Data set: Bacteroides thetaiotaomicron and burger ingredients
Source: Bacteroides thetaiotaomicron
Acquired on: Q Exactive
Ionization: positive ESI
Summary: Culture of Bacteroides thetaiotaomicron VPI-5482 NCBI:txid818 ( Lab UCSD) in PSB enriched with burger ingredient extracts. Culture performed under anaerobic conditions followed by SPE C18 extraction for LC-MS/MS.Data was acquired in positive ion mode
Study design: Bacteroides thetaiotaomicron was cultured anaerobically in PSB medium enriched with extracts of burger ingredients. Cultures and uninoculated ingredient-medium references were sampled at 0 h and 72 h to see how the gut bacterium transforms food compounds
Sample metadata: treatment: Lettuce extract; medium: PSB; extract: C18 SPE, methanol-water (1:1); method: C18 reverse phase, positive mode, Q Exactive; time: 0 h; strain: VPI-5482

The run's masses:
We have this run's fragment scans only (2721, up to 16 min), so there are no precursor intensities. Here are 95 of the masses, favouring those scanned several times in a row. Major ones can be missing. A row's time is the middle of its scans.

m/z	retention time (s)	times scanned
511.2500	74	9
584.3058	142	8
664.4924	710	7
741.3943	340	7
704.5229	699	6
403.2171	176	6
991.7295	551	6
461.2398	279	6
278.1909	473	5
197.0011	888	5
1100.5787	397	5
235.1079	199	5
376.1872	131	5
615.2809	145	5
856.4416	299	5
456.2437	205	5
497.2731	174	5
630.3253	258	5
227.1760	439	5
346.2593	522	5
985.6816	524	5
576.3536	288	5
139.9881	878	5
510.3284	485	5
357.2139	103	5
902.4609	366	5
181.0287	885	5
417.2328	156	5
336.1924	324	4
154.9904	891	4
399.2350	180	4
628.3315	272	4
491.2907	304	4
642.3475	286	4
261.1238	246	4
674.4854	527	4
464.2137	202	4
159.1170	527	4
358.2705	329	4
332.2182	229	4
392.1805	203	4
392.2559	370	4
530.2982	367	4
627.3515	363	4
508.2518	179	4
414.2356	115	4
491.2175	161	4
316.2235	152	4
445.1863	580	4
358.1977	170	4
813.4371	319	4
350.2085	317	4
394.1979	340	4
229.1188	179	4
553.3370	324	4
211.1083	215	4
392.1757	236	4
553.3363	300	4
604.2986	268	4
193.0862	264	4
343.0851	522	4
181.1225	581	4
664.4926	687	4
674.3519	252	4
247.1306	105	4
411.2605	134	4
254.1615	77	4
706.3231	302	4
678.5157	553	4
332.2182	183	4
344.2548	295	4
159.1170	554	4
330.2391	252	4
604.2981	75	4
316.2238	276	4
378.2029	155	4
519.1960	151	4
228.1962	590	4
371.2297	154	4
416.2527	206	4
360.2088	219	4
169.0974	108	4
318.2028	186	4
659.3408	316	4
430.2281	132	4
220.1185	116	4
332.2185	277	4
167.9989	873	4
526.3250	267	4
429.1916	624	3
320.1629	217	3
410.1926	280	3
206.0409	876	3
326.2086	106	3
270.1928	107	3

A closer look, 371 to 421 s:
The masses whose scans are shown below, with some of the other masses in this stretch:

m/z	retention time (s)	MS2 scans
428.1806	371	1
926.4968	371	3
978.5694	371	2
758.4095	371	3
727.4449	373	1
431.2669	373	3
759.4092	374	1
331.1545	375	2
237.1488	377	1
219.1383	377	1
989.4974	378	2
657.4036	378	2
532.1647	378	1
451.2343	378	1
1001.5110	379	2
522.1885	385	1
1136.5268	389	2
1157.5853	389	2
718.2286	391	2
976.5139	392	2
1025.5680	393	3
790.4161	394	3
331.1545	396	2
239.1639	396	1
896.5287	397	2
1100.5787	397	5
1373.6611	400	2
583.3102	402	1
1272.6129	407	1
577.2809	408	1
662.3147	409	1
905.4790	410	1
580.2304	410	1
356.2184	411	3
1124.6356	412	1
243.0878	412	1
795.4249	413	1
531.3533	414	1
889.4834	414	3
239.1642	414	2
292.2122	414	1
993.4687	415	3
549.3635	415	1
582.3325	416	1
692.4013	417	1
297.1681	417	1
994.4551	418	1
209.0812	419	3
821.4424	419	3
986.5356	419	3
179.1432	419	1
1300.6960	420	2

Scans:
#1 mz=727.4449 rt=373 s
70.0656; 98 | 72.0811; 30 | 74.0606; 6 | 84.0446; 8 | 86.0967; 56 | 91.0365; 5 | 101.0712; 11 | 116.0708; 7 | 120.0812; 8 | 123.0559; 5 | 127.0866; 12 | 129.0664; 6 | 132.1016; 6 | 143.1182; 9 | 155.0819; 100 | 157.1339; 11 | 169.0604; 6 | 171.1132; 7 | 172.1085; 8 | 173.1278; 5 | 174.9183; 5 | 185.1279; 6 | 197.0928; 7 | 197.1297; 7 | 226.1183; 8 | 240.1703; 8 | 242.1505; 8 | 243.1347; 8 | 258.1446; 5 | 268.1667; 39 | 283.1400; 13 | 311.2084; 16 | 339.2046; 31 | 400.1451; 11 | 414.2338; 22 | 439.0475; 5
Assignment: Low-mass fragments fit 172.1085 C7H14N3O2+, 171.1132 C8H15N2O2+, 169.0604 C7H9N2O3+, 157.1339 C8H17N2O+, 155.0819 C7H11N2O2+, 143.1182 C7H15N2O+, 129.0664 C5H9N2O2+, 127.0866 C6H11N2O+, 123.0559 C6H7N2O+, 120.0812 C8H10N+, 116.0708 C5H10NO2+, 101.0712 C4H9N2O+, 86.0967 C5H12N+, 84.0446 C4H6NO+, 74.0606 C3H8NO+, 72.0811 C4H10N+, 70.0656 C4H8N+. Possible markers: 86.0967 (leucine or isoleucine immonium), 70.0656 (proline immonium). No confident formula. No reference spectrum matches.

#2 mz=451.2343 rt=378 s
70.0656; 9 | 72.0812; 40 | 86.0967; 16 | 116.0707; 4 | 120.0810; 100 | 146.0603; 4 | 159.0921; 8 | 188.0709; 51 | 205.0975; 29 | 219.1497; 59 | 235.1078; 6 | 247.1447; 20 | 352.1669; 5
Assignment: [M+H]+ of C25H30N4O4; a weak lead is CC(C)C(N)C(=O)NC(Cc1ccccc1)C(=O)NC(Cc1c[nH]c2ccccc12)C(=O)O or something close to it. (p = 0.64).
Annotated peaks:
- 352.1669 = C20H22N3O3+ loss of C5H9NO
- 247.1447 = C14H19N2O2+
- 235.1078 = C12H15N2O3+
- 219.1497 = C13H19N2O+
- 205.0975 = C11H13N2O2+
- 188.0709 = C11H10NO2+
- 159.0921 = C10H11N2+
- 120.0810 = C8H10N+
- 86.0967 = C5H12N+
- 72.0812 = C4H10N+
- 70.0656 = C4H8N+

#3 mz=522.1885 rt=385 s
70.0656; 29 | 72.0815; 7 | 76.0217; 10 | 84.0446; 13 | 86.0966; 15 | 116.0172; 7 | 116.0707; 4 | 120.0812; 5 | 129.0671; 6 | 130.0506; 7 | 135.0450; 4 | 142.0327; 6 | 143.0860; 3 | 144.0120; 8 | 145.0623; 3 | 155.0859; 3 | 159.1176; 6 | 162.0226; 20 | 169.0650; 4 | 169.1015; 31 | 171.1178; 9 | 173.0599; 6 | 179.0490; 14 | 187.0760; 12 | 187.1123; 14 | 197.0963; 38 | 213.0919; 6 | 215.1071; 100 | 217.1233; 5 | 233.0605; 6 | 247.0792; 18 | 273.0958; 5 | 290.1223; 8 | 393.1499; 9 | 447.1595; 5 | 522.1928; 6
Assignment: Tentative composition C24H32N3O8S+. (p = 0.69).
Possible structures for C24H31N3O8S [M+H]+ (probability):
- 40% CCCC1(SCC(NC(=O)CCC(N)C(=O)O)C(=O)NCC(=O)O)C=CC2CC=CC3C(=O)OC1=C23
- 60% something else
Annotated peaks:
- 522.1928 = C24H32N3O8S+ (precursor)
- 447.1595 = C22H27N2O6S+ loss of C2H5NO2
- 393.1499 = C19H25N2O5S+ loss of C5H7NO3
- 290.1223 = C16H20NO2S+
- 247.0792 = C14H15O2S+
- 233.0605 = C16H9O2+
- 217.1233 = C14H17O2+
- 215.1071 = C14H15O2+
- 213.0919 = C14H13O2+
- 187.1123 = C13H15O+
- 187.0760 = C12H11O2+
- 173.0599 = C11H9O2+
- 171.1178 = C13H15+
- 169.1015 = C13H13+
- 162.0226 = C5H8NO3S+
- 159.1176 = C12H15+
- 144.0120 = C5H6NO2S+
- 142.0327 = C6H8NOS+
- 130.0506 = C5H8NO3+
- 120.0812 = C8H10N+
- 116.0172 = C4H6NOS+
- 86.0966 = C5H12N+
- 84.0446 = C4H6NO+
- 76.0217 = C2H6NS+
- 72.0815 = C4H10N+
- 70.0656 = C4H8N+

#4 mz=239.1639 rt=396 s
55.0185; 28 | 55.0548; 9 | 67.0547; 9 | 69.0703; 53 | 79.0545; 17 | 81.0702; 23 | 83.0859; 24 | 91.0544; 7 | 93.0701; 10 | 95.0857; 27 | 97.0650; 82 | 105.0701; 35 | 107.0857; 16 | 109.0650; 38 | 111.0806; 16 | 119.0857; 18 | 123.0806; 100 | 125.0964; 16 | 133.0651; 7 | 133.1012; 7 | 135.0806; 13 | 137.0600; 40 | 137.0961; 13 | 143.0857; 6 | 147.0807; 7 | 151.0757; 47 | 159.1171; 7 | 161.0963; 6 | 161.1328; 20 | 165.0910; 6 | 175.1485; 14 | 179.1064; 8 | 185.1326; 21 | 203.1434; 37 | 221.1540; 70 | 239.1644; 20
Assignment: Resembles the [M+H-H2O]+ spectrum of 5-hydroxyculmorin (CC1(C)C(O)CCC2(C)C3C(O)CC2(C)C(O)C31, m/z 237.1849); the precursor differs by +O -CH2. That gives C14H23O3+. The link is tentative.
Annotated peaks:
- 239.1644 = C14H23O3+ (precursor)
- 221.1540 = C14H21O2+ loss of H2O
- 203.1434 = C14H19O+ loss of 2 H2O
- 175.1485 = C13H19+ loss of CH2O2 + H2O
- 165.0910 = C10H13O2+ loss of C4H10O
- 161.1328 = C12H17+ loss of C2H6O3
- 161.0963 = C11H13O+
- 159.1171 = C12H15+
- 151.0757 = C9H11O2+ loss of C5H12O
- 137.0961 = C9H13O+ loss of C5H10O2
- 137.0600 = C8H9O2+ loss of C6H14O
- 135.0806 = C9H11O+ loss of C5H12O2
- 133.1012 = C10H13+ loss of C4H10O3
- 125.0964 = C8H13O+ loss of C6H10O2
- 123.0806 = C8H11O+ loss of C6H12O2
- 119.0857 = C9H11+ loss of C5H12O3
- 111.0806 = C7H11O+ loss of C7H12O2
- 109.0650 = C7H9O+ loss of C7H14O2
- 107.0857 = C8H11+ loss of C6H12O3
- 105.0701 = C8H9+ loss of C6H14O3
- 97.0650 = C6H9O+ loss of C8H14O2
- 95.0857 = C7H11+ loss of C7H12O3
- 93.0701 = C7H9+ loss of C7H14O3
- 91.0544 = C7H7+ loss of C7H16O3
- 83.0859 = C6H11+ loss of C8H12O3
- 81.0702 = C6H9+ loss of C8H14O3
- 79.0545 = C6H7+ loss of C8H16O3
- 69.0703 = C5H9+ loss of C9H14O3
- 67.0547 = C5H7+ loss of C9H16O3

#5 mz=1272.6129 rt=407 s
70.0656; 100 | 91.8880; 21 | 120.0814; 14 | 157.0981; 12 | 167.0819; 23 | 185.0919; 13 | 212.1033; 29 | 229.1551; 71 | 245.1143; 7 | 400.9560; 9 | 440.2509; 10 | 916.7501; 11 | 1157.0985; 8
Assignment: Low-mass fragments fit 167.0819 C8H11N2O2+, 120.0814 C8H10N+, 70.0656 C4H8N+. Possible markers: 70.0656 (proline immonium). No confident formula. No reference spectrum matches.

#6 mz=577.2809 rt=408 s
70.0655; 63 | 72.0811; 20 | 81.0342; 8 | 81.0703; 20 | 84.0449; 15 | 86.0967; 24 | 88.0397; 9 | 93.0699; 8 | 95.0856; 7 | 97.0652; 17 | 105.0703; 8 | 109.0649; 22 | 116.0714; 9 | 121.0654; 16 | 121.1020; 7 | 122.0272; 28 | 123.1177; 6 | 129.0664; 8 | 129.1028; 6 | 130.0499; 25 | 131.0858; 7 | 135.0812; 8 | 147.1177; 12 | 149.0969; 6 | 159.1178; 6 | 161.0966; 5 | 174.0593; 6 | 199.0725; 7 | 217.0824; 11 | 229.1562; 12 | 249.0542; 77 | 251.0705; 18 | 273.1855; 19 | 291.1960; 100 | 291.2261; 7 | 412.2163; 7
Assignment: Low-mass fragments fit 149.0969 C10H13O+, 135.0812 C9H11O+, 131.0858 C10H11+, 130.0499 C5H8NO3+, 129.1028 C6H13N2O+, 129.0664 C5H9N2O2+, 121.0654 C8H9O+, 109.0649 C7H9O+, 105.0703 C8H9+, 97.0652 C6H9O+, 95.0856 C7H11+, 93.0699 C7H9+, 88.0397 C3H6NO2+, 86.0967 C5H12N+, 84.0449 C4H6NO+, 81.0703 C6H9+, 81.0342 C5H5O+, 72.0811 C4H10N+, 70.0655 C4H8N+. Possible markers: 86.0967 (leucine or isoleucine immonium), 70.0655 (proline immonium). No confident formula. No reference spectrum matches.

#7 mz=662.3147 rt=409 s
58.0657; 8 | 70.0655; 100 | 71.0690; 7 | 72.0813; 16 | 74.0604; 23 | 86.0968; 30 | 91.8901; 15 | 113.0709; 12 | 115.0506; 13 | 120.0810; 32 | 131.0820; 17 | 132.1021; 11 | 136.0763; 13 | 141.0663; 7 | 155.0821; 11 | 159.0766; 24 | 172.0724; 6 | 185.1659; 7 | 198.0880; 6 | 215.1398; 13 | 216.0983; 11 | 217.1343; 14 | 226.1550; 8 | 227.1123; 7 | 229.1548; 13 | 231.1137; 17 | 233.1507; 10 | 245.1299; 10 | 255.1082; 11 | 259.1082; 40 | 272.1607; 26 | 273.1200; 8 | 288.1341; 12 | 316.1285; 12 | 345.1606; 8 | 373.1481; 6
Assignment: Tentative composition C30H44N7O10+. (p = 0.51).
Annotated peaks:
- 373.1481 = C13H21N6O7+
- 345.1606 = C22H21N2O2+
- 288.1341 = C15H18N3O3+
- 273.1200 = C10H17N4O5+
- 272.1607 = C12H22N3O4+
- 259.1082 = C14H15N2O3+
- 231.1137 = C13H15N2O2+
- 229.1548 = C11H21N2O3+
- 227.1123 = C8H19O7+
- 226.1550 = C11H20N3O2+
- 217.1343 = C13H17N2O+
- 216.0983 = C8H14N3O4+
- 215.1398 = C10H19N2O3+
- 198.0880 = C8H12N3O3+
- 185.1659 = C10H21N2O+
- 172.0724 = C6H10N3O3+
- 159.0766 = C6H11N2O3+
- 155.0821 = C7H11N2O2+
- 141.0663 = C6H9N2O2+
- 136.0763 = C8H10NO+
- 132.1021 = C6H14NO2+
- 131.0820 = C5H11N2O2+
- 120.0810 = C8H10N+
- 115.0506 = C4H7N2O2+
- 113.0709 = C5H9N2O+
- 86.0968 = C5H12N+
- 74.0604 = C3H8NO+
- 72.0813 = C4H10N+
- 70.0655 = C4H8N+
- 58.0657 = C3H8N+

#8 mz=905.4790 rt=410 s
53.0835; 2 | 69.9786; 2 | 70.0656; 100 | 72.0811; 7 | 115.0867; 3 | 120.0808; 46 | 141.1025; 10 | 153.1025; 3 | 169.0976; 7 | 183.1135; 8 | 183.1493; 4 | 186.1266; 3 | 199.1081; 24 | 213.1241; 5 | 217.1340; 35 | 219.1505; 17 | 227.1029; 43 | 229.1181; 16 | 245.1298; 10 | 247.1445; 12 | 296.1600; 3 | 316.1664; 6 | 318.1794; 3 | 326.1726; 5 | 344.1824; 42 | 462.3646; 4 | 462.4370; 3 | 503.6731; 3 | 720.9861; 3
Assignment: [M+H]+ of C46H64N8O11; probably CC(NC(=O)C(NC(=O)C(N)Cc1ccccc1)C(C)C)C(=O)N1CCCC1C(=O)NC(Cc1ccccc1)C(=O)N1CCCC1C(=O)NC(CCC(=O)O)C(=O)NC(C(=O)O)C(C)C or a near isomer. (p = 0.74).
Annotated peaks:
- 316.1664 = C17H22N3O3+
- 247.1445 = C14H19N2O2+
- 229.1181 = C10H17N2O4+
- 227.1029 = C10H15N2O4+
- 217.1340 = C13H17N2O+
- 213.1241 = C10H17N2O3+
- 199.1081 = C9H15N2O3+
- 183.1135 = C9H15N2O2+
- 169.0976 = C8H13N2O2+
- 141.1025 = C7H13N2O+
- 120.0808 = C8H10N+
- 72.0811 = C4H10N+
- 70.0656 = C4H8N+

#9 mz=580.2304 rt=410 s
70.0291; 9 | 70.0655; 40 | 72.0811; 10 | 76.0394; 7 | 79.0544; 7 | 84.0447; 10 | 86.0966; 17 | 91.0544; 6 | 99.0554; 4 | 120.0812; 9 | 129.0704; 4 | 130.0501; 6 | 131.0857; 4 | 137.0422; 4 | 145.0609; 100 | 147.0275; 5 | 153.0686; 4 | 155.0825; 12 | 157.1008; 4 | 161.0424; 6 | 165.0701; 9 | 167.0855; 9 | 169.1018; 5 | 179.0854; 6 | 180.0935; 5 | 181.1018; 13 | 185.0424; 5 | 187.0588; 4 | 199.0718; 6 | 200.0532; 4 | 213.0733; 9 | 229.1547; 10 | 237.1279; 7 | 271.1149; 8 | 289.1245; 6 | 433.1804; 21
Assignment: Low-mass fragments fit 145.0609 C5H9N2O3+, 130.0501 C5H8NO3+, 120.0812 C8H10N+, 91.0544 C7H7+, 86.0966 C5H12N+, 84.0447 C4H6NO+, 79.0544 C6H7+, 76.0394 C2H6NO2+, 72.0811 C4H10N+, 70.0655 C4H8N+, 70.0291 C3H4NO+. Possible markers: 86.0966 (leucine or isoleucine immonium), 70.0655 (proline immonium). No confident formula. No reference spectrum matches.

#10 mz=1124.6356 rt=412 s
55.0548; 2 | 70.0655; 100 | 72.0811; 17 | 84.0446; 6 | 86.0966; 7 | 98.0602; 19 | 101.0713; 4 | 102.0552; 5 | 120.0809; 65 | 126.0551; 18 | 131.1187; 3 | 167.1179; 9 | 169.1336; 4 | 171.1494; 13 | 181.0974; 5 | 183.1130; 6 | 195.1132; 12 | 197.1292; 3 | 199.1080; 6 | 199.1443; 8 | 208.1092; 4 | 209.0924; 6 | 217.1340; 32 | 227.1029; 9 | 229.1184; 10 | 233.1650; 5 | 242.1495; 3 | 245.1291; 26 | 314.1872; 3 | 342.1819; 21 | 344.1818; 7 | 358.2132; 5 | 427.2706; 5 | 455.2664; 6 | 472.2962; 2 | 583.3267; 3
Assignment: Low-mass fragments fit 171.1494 C9H19N2O+, 167.1179 C9H15N2O+, 126.0551 C6H8NO2+, 120.0809 C8H10N+, 98.0602 C5H8NO+, 86.0966 C5H12N+, 84.0446 C4H6NO+, 72.0811 C4H10N+, 70.0655 C4H8N+. Possible markers: 120.0809 (phenylalanine immonium), 70.0655 (proline immonium). No confident formula. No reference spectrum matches.

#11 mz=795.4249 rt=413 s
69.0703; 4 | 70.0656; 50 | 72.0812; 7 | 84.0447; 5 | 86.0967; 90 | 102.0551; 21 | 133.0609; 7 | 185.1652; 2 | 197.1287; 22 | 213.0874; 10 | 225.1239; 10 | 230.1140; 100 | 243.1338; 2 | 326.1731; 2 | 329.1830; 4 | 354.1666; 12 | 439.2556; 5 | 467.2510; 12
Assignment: Ion C36H59N8O12+, likely [M+H]+ of C36H58N8O12; structure open. (p = 0.89).
Annotated peaks:
- 230.1140 = C9H16N3O4+
- 225.1239 = C11H17N2O3+
- 213.0874 = C9H13N2O4+
- 197.1287 = C10H17N2O2+
- 133.0609 = C4H9N2O3+
- 102.0551 = C4H8NO2+
- 86.0967 = C5H12N+
- 84.0447 = C4H6NO+
- 72.0812 = C4H10N+
- 70.0656 = C4H8N+
- 69.0703 = C5H9+

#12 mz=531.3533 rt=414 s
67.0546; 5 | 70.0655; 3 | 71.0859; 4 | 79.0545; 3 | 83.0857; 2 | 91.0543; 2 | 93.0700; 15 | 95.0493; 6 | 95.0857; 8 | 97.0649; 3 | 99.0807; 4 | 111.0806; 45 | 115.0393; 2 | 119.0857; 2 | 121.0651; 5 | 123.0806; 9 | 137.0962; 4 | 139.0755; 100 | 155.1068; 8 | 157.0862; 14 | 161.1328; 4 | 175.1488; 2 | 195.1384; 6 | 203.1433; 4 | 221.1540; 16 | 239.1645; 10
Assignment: Tentative formulas, best first: C28H51O9+ 0.84. The first would be C28H50O9 as [M+H]+. Under C28H51O9+: fragments: 239.1645 C14H23O3+, 221.1540 C14H21O2+, 203.1433 C14H19O+, 195.1384 C12H19O2+, 161.1328 C12H17+, 157.0862 C8H13O3+, 155.1068 C9H15O2+, 139.0755 C8H11O2+, 137.0962 C9H13O+, 123.0806 C8H11O+, 121.0651 C8H9O+, 111.0806 C7H11O+, 95.0857 C7H11+, 95.0493 C6H7O+, 93.0700 C7H9+, 71.0859 C5H11+, 67.0546 C5H7+. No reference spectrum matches.

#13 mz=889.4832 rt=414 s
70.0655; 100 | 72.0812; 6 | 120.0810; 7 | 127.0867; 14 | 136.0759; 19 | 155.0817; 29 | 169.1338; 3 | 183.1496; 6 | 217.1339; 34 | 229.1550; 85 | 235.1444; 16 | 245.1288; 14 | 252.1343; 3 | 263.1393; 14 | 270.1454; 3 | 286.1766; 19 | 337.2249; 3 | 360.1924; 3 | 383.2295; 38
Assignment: [M+H]+ of C46H64N8O10; a weak lead is CCC(C)C(NC(=O)C1CCCN1C(=O)CNC(=O)C1CCCN1C(=O)C(Cc1ccccc1)NC(=O)C1CCCN1C(=O)C(Cc1ccc(O)cc1)NC(=O)C(N)C(C)C)C(=O)O or something close to it. (p = 0.52).
Possible structures for C46H64N8O10 [M+H]+ (probability):
- 23% CCC(C)C(NC(=O)C1CCCN1C(=O)CNC(=O)C1CCCN1C(=O)C(Cc1ccccc1)NC(=O)C1CCCN1C(=O)C(Cc1ccc(O)cc1)NC(=O)C(N)C(C)C)C(=O)O
- 3% CCC(C)C(NC(=O)C1CCCN1C(=O)CNC(=O)C1CCCN1C(=O)C(Cc1ccccc1)NC(=O)C1CCCN1C(=O)C(NC(=O)C(N)Cc1ccc(O)cc1)C(C)C)C(=O)O (in silico)
- 74% something else
Annotated peaks:
- 286.1766 = C13H24N3O4+
- 263.1393 = C14H19N2O3+
- 245.1288 = C14H17N2O2+
- 235.1444 = C13H19N2O2+
- 229.1550 = C11H21N2O3+
- 217.1339 = C13H17N2O+
- 183.1496 = C10H19N2O+
- 155.0817 = C7H11N2O2+
- 136.0759 = C8H10NO+
- 127.0867 = C6H11N2O+
- 120.0810 = C8H10N+
- 72.0812 = C4H10N+
- 70.0655 = C4H8N+

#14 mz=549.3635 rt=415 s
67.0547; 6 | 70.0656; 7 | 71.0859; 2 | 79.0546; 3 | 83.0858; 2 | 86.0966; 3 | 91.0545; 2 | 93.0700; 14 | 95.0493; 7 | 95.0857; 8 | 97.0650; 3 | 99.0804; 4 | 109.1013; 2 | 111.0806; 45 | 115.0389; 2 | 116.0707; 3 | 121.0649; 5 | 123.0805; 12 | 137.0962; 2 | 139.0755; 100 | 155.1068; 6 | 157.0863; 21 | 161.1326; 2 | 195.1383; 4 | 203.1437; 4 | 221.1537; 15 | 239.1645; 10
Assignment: Tentative formulas, best first: C28H53O10+ 0.76. The first would be C28H52O10 as [M+H]+. Under C28H53O10+: peaks explained: 239.1645 C14H23O3+, 221.1537 C14H21O2+, 195.1383 C12H19O2+, 157.0863 C8H13O3+, 155.1068 C9H15O2+, 139.0755 C8H11O2+, 123.0805 C8H11O+, 121.0649 C8H9O+, 111.0806 C7H11O+, 95.0857 C7H11+, 95.0493 C6H7O+, 93.0700 C7H9+, 67.0547 C5H7+. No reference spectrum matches.

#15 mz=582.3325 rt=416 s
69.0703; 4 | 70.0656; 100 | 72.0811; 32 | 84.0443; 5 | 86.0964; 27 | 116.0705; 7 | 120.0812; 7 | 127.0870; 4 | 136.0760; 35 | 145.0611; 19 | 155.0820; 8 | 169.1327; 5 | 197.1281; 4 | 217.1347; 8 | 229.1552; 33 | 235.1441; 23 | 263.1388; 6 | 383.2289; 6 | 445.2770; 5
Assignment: Low-mass fragments fit 155.0820 C7H11N2O2+, 145.0611 C5H9N2O3+, 136.0760 C8H10NO+, 120.0812 C8H10N+, 116.0705 C5H10NO2+, 86.0964 C5H12N+, 72.0811 C4H10N+, 70.0656 C4H8N+. Possible markers: 136.0760 (tyrosine immonium), 86.0964 (leucine or isoleucine immonium), 70.0656 (proline immonium). No confident formula. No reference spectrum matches.

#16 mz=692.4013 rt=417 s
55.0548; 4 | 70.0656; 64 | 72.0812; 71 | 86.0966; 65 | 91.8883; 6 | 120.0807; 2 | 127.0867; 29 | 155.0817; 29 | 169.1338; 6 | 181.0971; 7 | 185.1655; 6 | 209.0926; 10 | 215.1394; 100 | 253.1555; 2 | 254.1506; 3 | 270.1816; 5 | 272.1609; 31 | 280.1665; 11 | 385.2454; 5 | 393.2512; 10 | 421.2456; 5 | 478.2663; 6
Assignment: Ion C33H54N7O9+, likely [M+H]+ of C33H53N7O9; structure open. (p = 0.74). Likely class: Polypeptides.
Possible structures (probability):
- 11% CC(C)CC(NC(=O)C(NC(=O)C1CCCN1C(=O)C1CCC(=O)N1)C(C)C)C(=O)NCC(=O)N1CCCC1C(=O)NC(C(=O)O)C(C)C as [M+H]+ (in silico)
- 3% CC(C)CC(NC(=O)C(NC(=O)C1CCCN1C(=O)C(N)CCC(=O)O)C(C)C)C(=O)NCC(=O)N1CCCC1C(=O)NC(C(=O)O)C(C)C as [M+H-H2O]+
- 3% CCC(C)C(NC(=O)C(NC(=O)C1CCCN1C(=O)C1CCC(=O)N1)C(C)C)C(=O)NCC(=O)N1CCCC1C(=O)NC(C(=O)O)C(C)C as [M+H]+ (in silico)
- 83% something else
Annotated peaks:
- 478.2663 = C23H36N5O6+
- 421.2456 = C21H33N4O5+
- 393.2512 = C20H33N4O4+
- 385.2454 = C18H33N4O5+
- 280.1665 = C14H22N3O3+
- 272.1609 = C12H22N3O4+
- 270.1816 = C13H24N3O3+
- 215.1394 = C10H19N2O3+
- 209.0926 = C10H13N2O3+
- 185.1655 = C10H21N2O+
- 181.0971 = C9H13N2O2+
- 169.1338 = C9H17N2O+
- 155.0817 = C7H11N2O2+
- 127.0867 = C6H11N2O+
- 86.0966 = C5H12N+
- 72.0812 = C4H10N+
- 70.0656 = C4H8N+
- 55.0548 = C4H7+

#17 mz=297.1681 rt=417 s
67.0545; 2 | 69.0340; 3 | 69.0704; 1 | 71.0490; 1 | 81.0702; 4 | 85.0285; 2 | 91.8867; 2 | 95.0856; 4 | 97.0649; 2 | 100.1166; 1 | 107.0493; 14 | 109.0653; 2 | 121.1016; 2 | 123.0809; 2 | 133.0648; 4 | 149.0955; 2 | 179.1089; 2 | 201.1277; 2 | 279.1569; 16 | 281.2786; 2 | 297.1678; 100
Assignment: Ion C14H26NaO5+, likely [M+Na]+ of C14H26O5; structure open. Another ion of the same compound would help confirm this. (p = 0.86).
Annotated peaks:
- 297.1678 = C14H26NaO5+ (precursor)
- 279.1569 = C14H24NaO4+ loss of H2O
- 201.1277 = C14H17O+
- 149.0955 = C10H13O+
- 133.0648 = C9H9O+
- 123.0809 = C8H11O+
- 121.1016 = C9H13+
- 109.0653 = C7H9O+
- 107.0493 = C7H7O+
- 97.0649 = C6H9O+
- 95.0856 = C7H11+
- 85.0285 = C4H5O2+
- 81.0702 = C6H9+
- 71.0490 = C4H7O+
- 69.0704 = C5H9+
- 69.0340 = C4H5O+
- 67.0545 = C5H7+

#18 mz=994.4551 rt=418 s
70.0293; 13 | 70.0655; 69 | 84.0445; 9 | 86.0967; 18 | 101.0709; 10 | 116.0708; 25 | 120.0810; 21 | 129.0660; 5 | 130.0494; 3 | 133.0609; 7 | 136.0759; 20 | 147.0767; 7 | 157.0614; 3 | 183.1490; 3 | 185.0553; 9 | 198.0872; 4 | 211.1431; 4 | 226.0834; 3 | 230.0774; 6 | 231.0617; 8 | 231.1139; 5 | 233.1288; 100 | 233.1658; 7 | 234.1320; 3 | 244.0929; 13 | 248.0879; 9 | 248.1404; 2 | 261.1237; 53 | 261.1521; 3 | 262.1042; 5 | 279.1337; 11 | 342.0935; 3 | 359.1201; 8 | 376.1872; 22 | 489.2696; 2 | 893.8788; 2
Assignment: Low-mass fragments fit 147.0767 C5H11N2O3+, 136.0759 C8H10NO+, 120.0810 C8H10N+, 116.0708 C5H10NO2+, 101.0709 C4H9N2O+, 86.0967 C5H12N+, 84.0445 C4H6NO+, 70.0655 C4H8N+, 70.0293 C3H4NO+. Possible markers: 136.0759 (tyrosine immonium), 120.0810 (phenylalanine immonium), 86.0967 (leucine or isoleucine immonium). No confident formula. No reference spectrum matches.

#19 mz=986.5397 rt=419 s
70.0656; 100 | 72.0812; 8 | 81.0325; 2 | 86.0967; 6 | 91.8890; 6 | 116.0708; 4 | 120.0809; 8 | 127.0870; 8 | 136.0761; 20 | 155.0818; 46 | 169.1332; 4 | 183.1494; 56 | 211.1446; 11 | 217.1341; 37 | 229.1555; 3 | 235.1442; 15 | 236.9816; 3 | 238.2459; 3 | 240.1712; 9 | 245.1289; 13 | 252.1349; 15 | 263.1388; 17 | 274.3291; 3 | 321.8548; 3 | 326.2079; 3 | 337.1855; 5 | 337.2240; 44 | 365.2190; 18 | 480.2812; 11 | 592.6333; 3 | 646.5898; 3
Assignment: [M+H]+ of C51H71N9O11; a weak lead is CCC(C)C(NC(=O)C1CCCN1C(=O)CNC(=O)C1CCCN1C(=O)C(Cc1ccccc1)NC(=O)C1CCCN1C(=O)C(Cc1ccc(O)cc1)NC(=O)C(N)C(C)C)C(=O)N1CCCC1C(=O)O or something close to it. (p = 0.52).
Possible structures for C51H71N9O11 [M+H]+ (probability):
- 35% CCC(C)C(NC(=O)C1CCCN1C(=O)CNC(=O)C1CCCN1C(=O)C(Cc1ccccc1)NC(=O)C1CCCN1C(=O)C(Cc1ccc(O)cc1)NC(=O)C(N)C(C)C)C(=O)N1CCCC1C(=O)O
- 65% something else
Annotated peaks:
- 337.2240 = C17H29N4O3+
- 337.1855 = C15H29O8+
- 263.1388 = C14H19N2O3+
- 252.1349 = C12H18N3O3+
- 245.1289 = C14H17N2O2+
- 240.1712 = C12H22N3O2+
- 235.1442 = C13H19N2O2+
- 217.1341 = C13H17N2O+
- 211.1446 = C11H19N2O2+
- 183.1494 = C10H19N2O+
- 155.0818 = C7H11N2O2+
- 136.0761 = C8H10NO+
- 127.0870 = C6H11N2O+
- 120.0809 = C8H10N+
- 116.0708 = C5H10NO2+
- 86.0967 = C5H12N+
- 72.0812 = C4H10N+
- 70.0656 = C4H8N+

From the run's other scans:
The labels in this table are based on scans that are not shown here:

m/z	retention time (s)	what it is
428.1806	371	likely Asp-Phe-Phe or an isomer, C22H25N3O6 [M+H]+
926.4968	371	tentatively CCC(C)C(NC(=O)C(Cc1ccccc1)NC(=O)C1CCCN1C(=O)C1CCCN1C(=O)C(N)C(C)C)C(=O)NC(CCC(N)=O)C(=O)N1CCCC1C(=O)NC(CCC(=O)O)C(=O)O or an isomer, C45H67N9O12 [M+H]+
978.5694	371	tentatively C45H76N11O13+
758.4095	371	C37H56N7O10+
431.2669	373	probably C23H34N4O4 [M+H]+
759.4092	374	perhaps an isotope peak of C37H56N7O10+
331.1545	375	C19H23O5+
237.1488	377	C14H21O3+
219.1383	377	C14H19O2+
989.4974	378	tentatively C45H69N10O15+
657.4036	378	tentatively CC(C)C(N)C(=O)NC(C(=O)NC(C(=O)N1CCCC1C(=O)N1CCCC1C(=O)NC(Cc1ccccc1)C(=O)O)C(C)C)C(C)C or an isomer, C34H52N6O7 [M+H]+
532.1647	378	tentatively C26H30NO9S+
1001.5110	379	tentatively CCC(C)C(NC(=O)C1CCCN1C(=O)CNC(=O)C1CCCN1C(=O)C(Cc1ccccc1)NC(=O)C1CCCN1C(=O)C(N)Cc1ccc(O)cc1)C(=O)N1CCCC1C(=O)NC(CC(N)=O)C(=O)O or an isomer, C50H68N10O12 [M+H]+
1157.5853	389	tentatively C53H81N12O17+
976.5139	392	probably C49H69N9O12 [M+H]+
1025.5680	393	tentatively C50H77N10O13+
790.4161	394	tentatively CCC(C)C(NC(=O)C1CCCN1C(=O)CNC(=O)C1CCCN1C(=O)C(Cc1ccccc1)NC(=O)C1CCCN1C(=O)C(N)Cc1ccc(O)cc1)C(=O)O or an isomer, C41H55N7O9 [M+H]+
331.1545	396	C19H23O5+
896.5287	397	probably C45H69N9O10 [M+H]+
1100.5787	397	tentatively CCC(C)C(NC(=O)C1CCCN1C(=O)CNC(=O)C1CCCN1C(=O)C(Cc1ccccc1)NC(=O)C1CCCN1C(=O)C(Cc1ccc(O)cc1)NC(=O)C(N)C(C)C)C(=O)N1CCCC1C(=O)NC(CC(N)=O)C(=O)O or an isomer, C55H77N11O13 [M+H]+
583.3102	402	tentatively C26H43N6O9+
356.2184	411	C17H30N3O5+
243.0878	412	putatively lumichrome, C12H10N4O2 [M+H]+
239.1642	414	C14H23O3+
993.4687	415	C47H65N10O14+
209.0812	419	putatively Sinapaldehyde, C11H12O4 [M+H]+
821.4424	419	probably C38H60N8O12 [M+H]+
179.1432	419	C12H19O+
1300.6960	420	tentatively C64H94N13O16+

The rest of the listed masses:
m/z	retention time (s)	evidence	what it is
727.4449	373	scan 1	unassigned
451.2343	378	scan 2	tentatively CC(C)C(N)C(=O)NC(Cc1ccccc1)C(=O)NC(Cc1c[nH]c2ccccc12)C(=O)O or an isomer, C25H30N4O4 [M+H]+
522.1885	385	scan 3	tentatively C24H32N3O8S+
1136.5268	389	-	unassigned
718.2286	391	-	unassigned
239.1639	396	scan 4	C14H23O3+
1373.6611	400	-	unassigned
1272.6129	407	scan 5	unassigned
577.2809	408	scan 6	unassigned
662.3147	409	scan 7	tentatively C30H44N7O10+
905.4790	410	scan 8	likely CC(NC(=O)C(NC(=O)C(N)Cc1ccccc1)C(C)C)C(=O)N1CCCC1C(=O)NC(Cc1ccccc1)C(=O)N1CCCC1C(=O)NC(CCC(=O)O)C(=O)NC(C(=O)O)C(C)C or an isomer, C46H64N8O11 [M+H]+
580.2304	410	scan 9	unassigned
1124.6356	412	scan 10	unassigned
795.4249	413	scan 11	probably C36H58N8O12 [M+H]+
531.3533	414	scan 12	unassigned
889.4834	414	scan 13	tentatively CCC(C)C(NC(=O)C1CCCN1C(=O)CNC(=O)C1CCCN1C(=O)C(Cc1ccccc1)NC(=O)C1CCCN1C(=O)C(Cc1ccc(O)cc1)NC(=O)C(N)C(C)C)C(=O)O or an isomer, C46H64N8O10 [M+H]+
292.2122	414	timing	probably [M+NH4]+ of the molecule that gives 297.1681 (C14H26O5)
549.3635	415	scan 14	unassigned
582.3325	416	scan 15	unassigned
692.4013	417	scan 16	probably C33H53N7O9 [M+H]+
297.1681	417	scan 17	probably C14H26O5 [M+Na]+
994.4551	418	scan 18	unassigned
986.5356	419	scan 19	tentatively CCC(C)C(NC(=O)C1CCCN1C(=O)CNC(=O)C1CCCN1C(=O)C(Cc1ccccc1)NC(=O)C1CCCN1C(=O)C(Cc1ccc(O)cc1)NC(=O)C(N)C(C)C)C(=O)N1CCCC1C(=O)O or an isomer, C51H71N9O11 [M+H]+

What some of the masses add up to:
- At 417 s, 2 masses probably come from one molecule, C14H26O5: 297.1681 [M+Na]+ and 292.2122 [M+NH4]+.